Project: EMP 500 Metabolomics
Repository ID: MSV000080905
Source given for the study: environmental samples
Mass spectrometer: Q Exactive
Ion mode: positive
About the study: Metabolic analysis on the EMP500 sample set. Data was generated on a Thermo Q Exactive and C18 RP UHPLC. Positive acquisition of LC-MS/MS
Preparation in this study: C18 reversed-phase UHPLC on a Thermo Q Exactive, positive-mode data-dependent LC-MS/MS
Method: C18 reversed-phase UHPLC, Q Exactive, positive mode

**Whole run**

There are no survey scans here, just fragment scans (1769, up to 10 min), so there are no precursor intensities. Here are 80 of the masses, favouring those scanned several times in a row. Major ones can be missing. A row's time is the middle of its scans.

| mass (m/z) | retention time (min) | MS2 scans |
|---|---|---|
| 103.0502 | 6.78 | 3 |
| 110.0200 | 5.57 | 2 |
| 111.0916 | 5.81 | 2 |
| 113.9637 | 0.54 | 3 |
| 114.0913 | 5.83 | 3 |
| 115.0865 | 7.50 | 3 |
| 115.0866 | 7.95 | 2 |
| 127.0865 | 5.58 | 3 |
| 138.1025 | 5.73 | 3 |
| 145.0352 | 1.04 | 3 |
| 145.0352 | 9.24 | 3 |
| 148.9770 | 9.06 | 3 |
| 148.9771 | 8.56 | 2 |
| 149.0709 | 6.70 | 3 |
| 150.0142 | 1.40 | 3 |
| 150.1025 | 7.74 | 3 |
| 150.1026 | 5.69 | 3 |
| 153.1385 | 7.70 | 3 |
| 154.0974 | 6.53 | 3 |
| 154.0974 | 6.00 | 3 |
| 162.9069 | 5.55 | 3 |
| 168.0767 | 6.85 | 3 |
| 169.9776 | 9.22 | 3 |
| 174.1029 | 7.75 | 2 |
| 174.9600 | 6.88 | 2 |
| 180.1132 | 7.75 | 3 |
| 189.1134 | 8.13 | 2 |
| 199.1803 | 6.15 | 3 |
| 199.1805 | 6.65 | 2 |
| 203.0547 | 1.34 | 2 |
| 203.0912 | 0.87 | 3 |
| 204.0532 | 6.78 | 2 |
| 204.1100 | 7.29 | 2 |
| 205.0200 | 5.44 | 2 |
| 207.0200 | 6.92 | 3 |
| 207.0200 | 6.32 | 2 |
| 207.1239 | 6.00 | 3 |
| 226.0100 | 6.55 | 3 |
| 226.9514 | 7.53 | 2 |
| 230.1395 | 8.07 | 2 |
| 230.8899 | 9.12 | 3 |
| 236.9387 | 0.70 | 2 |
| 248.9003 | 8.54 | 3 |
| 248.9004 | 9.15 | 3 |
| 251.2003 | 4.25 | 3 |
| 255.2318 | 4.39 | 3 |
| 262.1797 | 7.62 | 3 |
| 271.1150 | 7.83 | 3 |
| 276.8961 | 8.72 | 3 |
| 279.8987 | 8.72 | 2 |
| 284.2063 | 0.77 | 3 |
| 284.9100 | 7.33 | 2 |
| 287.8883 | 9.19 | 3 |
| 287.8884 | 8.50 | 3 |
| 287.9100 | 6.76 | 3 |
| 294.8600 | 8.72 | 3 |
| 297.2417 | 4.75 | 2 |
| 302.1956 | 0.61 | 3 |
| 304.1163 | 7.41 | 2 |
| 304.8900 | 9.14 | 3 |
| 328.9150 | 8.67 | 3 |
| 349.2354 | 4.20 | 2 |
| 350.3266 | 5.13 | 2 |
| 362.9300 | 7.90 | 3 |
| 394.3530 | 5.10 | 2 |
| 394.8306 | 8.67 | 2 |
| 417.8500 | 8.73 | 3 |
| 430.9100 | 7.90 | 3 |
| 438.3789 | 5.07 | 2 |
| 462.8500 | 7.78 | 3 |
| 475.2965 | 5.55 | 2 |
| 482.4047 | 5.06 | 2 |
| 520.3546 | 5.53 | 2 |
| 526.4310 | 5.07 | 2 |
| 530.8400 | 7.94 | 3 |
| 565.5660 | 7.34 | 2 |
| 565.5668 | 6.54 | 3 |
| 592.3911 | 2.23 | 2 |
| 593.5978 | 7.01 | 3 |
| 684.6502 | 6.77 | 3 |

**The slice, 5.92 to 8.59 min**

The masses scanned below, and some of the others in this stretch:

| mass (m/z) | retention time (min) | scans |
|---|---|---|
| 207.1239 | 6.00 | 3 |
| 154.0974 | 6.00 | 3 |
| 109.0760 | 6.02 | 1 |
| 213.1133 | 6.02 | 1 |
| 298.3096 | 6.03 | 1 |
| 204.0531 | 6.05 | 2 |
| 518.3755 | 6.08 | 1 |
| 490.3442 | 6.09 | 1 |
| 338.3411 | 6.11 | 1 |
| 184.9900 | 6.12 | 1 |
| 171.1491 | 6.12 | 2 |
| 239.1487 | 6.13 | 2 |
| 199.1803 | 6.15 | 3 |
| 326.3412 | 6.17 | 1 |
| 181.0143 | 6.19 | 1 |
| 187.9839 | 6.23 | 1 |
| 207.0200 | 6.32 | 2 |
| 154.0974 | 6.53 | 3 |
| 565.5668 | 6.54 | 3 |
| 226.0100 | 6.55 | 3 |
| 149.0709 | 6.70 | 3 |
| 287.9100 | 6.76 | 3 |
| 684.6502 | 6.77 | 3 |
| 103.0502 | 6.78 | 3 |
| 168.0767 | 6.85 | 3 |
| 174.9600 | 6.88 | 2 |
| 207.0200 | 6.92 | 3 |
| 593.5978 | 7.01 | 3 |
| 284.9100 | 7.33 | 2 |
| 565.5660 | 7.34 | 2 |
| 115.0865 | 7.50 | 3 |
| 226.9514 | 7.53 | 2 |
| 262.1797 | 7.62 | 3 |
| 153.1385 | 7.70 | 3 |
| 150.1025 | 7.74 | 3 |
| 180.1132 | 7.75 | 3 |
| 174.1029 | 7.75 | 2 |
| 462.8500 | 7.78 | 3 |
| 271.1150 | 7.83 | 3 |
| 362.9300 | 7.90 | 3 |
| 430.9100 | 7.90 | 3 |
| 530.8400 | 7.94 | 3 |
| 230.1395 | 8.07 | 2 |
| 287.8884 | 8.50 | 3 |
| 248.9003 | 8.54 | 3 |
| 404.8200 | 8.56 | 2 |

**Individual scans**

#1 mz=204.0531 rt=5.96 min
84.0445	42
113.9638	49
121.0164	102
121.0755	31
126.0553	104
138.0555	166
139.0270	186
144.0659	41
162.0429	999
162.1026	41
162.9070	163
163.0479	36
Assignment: C8H11KN3O+; most likely C8H11N3O as [M+K]+. No structure assigned. Likely class: Organonitrogen compounds. This ion alone may not settle the call.
Assigned peaks: 162.0429 C6H9KN3+ (loss of C2H2O) | 139.0270 C4H8KN2O+ (loss of C4H3N) | 121.0164 C4H6KN2+ (loss of C4H5NO) | 84.0445 C4H6NO+

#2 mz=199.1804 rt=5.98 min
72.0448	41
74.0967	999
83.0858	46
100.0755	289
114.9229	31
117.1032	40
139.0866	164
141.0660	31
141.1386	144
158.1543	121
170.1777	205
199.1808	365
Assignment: C11H23N2O+; most likely C11H22N2O as [M+H]+. No structure assigned.
Assigned peaks: 199.1808 C11H23N2O+ (precursor) | 158.1543 C9H20NO+ (loss of C2H3N) | 141.1386 C8H17N2+ (loss of C3H6O) | 100.0755 C5H10NO+ (loss of C6H13N) | 83.0858 C6H11+ | 74.0967 C4H12N+ | 72.0448 C3H6NO+
Candidates for C11H22N2O [M+H]+, with the chance of each: 0.36 3-cyclohexyl-1,1-diethylurea, CCN(CC)C(=O)NC1CCCCC1 | 0.64 none of these

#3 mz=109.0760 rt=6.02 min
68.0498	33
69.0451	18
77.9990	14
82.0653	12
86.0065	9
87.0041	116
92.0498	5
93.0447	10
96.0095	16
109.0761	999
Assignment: C6H9N2+; most likely C6H8N2 as [M+H]+. No structure assigned.

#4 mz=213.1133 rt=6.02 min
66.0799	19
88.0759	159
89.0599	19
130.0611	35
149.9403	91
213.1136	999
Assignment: Reads as inorganic or metal-containing ion. This scan alone may not settle the call.

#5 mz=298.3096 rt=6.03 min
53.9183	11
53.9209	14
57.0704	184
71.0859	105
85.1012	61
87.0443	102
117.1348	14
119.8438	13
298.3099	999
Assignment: Best ion formula, uncertain: C19H40NO+. This scan alone may not settle the call.
Assigned peaks: 298.3099 C19H40NO+ (precursor) | 85.1012 C6H13+ | 71.0859 C5H11+ | 57.0704 C4H9+

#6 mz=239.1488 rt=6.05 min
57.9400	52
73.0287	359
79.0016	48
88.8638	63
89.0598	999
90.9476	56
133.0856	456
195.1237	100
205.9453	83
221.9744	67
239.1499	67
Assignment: Likely pentaethylene glycol, OCCOCCOCCOCCOCCO (C10H22O6, [M+H]+). Likely class: Organooxygen compounds.
Assigned peaks: 239.1499 C10H23O6+ (precursor) | 195.1237 C8H19O5+ (loss of C2H4O) | 133.0856 C6H13O3+ | 89.0598 C4H9O2+ | 73.0287 C3H5O2+
Candidates for C10H22O6 [M+H]+, with the chance of each: 0.86 pentaethylene glycol, OCCOCCOCCOCCOCCO | 0.14 none of these

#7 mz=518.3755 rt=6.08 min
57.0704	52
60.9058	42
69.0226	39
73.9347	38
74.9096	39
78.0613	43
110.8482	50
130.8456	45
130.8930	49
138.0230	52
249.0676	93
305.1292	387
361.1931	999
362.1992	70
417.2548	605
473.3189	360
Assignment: Losses from the precursor: C2H7N to 473.3189. By mass alone: 57.0704 C4H9+. Tentative formulas, best first: C31H53NO3P+ 0.11.

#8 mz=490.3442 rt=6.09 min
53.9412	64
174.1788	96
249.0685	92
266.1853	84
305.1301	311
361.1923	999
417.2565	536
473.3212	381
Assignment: Best ion formula, uncertain: C29H49NO3P+. Likely class: Benzene and substituted derivatives.
Assigned peaks: 473.3212 C29H46O3P+ (loss of NH3) | 417.2565 C25H38O3P+ (loss of C4H11N) | 361.1923 C21H30O3P+ | 305.1301 C17H22O3P+ | 249.0685 C13H14O3P+

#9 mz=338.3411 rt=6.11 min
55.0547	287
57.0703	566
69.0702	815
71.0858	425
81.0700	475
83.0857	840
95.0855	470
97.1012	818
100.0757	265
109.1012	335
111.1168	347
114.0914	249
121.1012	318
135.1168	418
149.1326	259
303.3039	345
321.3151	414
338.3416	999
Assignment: C22H44NO+; most likely C22H43NO as [M+H]+. No structure assigned. Likely class: Fatty Acyls.
Assigned peaks: 338.3416 C22H44NO+ (precursor) | 321.3151 C22H41O+ (loss of NH3) | 303.3039 C22H39+ (loss of H2O + NH3) | 149.1326 C11H17+ | 135.1168 C10H15+ | 121.1012 C9H13+ | 114.0914 C6H12NO+ | 111.1168 C8H15+ | 109.1012 C8H13+ | 100.0757 C5H10NO+ | 97.1012 C7H13+ | 95.0855 C7H11+ | 83.0857 C6H11+ | 81.0700 C6H9+ | 71.0858 C5H11+ | 69.0702 C5H9+ | 57.0703 C4H9+ | 55.0547 C4H7+

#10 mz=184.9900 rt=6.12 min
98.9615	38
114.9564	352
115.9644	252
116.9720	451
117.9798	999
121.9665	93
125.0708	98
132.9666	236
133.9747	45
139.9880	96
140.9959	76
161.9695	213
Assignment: Reads as inorganic or metal-containing ion.

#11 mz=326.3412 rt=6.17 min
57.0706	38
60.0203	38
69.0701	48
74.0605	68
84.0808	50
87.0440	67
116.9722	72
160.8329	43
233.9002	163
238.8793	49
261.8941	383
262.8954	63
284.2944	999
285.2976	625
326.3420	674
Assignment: C21H44NO+; most likely C21H43NO as [M+H]+. No structure assigned.

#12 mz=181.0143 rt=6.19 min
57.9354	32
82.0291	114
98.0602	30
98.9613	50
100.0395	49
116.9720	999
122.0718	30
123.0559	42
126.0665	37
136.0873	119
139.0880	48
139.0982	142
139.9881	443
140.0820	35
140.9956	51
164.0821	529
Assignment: Reads as inorganic or metal-containing ion. This scan alone may not settle the call.

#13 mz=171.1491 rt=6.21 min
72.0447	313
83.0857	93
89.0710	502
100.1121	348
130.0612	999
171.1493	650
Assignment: C9H19N2O+; most likely C9H18N2O as [M+H]+. No structure assigned.
Assigned peaks: 171.1493 C9H19N2O+ (precursor) | 100.1121 C6H14N+ (loss of C3H5NO) | 89.0710 C3H9N2O+ (loss of C6H10) | 83.0857 C6H11+ (loss of C3H8N2O) | 72.0447 C3H6NO+ (loss of C6H13N)

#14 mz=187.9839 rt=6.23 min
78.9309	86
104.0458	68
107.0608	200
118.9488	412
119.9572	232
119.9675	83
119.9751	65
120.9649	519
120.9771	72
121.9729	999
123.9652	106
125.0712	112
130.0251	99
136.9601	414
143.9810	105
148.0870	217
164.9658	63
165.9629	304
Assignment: Reads as inorganic or metal-containing ion.

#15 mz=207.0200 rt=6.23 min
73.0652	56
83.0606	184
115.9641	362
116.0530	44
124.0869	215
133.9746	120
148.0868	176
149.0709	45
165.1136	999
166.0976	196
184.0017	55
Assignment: No annotation.

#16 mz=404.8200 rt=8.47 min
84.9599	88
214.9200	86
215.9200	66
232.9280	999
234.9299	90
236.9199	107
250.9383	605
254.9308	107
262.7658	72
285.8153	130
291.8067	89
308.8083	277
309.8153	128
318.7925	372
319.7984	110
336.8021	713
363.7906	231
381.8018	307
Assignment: Reads as inorganic or metal-containing ion.

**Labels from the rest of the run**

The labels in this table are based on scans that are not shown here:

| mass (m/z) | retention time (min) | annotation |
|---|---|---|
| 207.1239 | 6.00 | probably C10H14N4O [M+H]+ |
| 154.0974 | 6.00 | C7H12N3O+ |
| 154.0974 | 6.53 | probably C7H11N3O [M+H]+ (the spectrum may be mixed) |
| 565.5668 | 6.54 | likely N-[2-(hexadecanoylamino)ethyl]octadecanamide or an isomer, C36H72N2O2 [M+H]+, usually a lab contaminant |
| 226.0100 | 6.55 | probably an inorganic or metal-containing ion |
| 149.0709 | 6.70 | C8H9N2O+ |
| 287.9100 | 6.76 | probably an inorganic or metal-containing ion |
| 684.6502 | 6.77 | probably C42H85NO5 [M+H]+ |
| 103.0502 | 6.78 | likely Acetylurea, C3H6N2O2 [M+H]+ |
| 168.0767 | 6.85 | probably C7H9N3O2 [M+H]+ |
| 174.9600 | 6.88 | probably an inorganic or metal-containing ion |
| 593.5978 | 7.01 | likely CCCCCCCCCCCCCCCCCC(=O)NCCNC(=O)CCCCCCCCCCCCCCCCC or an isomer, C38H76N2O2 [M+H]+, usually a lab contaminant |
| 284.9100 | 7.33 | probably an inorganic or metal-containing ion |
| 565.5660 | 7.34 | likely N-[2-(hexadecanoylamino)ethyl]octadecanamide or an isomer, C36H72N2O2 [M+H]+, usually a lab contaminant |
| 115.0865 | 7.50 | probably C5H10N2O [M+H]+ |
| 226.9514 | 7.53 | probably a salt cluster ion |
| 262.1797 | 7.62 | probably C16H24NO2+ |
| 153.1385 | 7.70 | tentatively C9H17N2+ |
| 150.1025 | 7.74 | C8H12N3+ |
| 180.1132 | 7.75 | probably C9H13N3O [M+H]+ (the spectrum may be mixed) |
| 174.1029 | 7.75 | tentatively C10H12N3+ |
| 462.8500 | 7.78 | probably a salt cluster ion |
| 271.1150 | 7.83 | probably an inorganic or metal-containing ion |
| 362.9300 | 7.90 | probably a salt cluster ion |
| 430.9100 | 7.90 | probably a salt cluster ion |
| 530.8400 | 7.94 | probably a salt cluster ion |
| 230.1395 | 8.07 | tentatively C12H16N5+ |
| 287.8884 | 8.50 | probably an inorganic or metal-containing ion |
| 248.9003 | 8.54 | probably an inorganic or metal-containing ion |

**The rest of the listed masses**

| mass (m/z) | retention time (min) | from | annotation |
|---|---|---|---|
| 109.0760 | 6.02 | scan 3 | probably C6H8N2 [M+H]+ |
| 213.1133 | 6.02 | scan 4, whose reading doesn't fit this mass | unknown |
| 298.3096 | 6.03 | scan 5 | tentatively C19H40NO+ |
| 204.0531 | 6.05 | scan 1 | probably C8H11N3O [M+K]+ |
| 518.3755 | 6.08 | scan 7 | unknown |
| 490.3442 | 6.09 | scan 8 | tentatively C29H49NO3P+ |
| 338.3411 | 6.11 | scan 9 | probably C22H43NO [M+H]+ |
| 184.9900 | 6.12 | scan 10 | probably an inorganic or metal-containing ion |
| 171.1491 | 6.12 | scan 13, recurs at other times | probably C9H18N2O [M+H]+ (perhaps background, or a peak's tail) |
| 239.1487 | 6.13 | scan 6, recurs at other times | likely pentaethylene glycol, C10H22O6 [M+H]+, usually a lab contaminant (perhaps background, or a peak's tail) |
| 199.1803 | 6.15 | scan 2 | probably C11H22N2O [M+H]+ |
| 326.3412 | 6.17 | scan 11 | probably C21H43NO [M+H]+ |
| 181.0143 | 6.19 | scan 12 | probably an inorganic or metal-containing ion |
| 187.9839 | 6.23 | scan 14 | probably an inorganic or metal-containing ion |
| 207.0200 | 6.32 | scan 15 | unknown |
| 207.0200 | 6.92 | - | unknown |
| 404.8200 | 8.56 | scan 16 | probably an inorganic or metal-containing ion |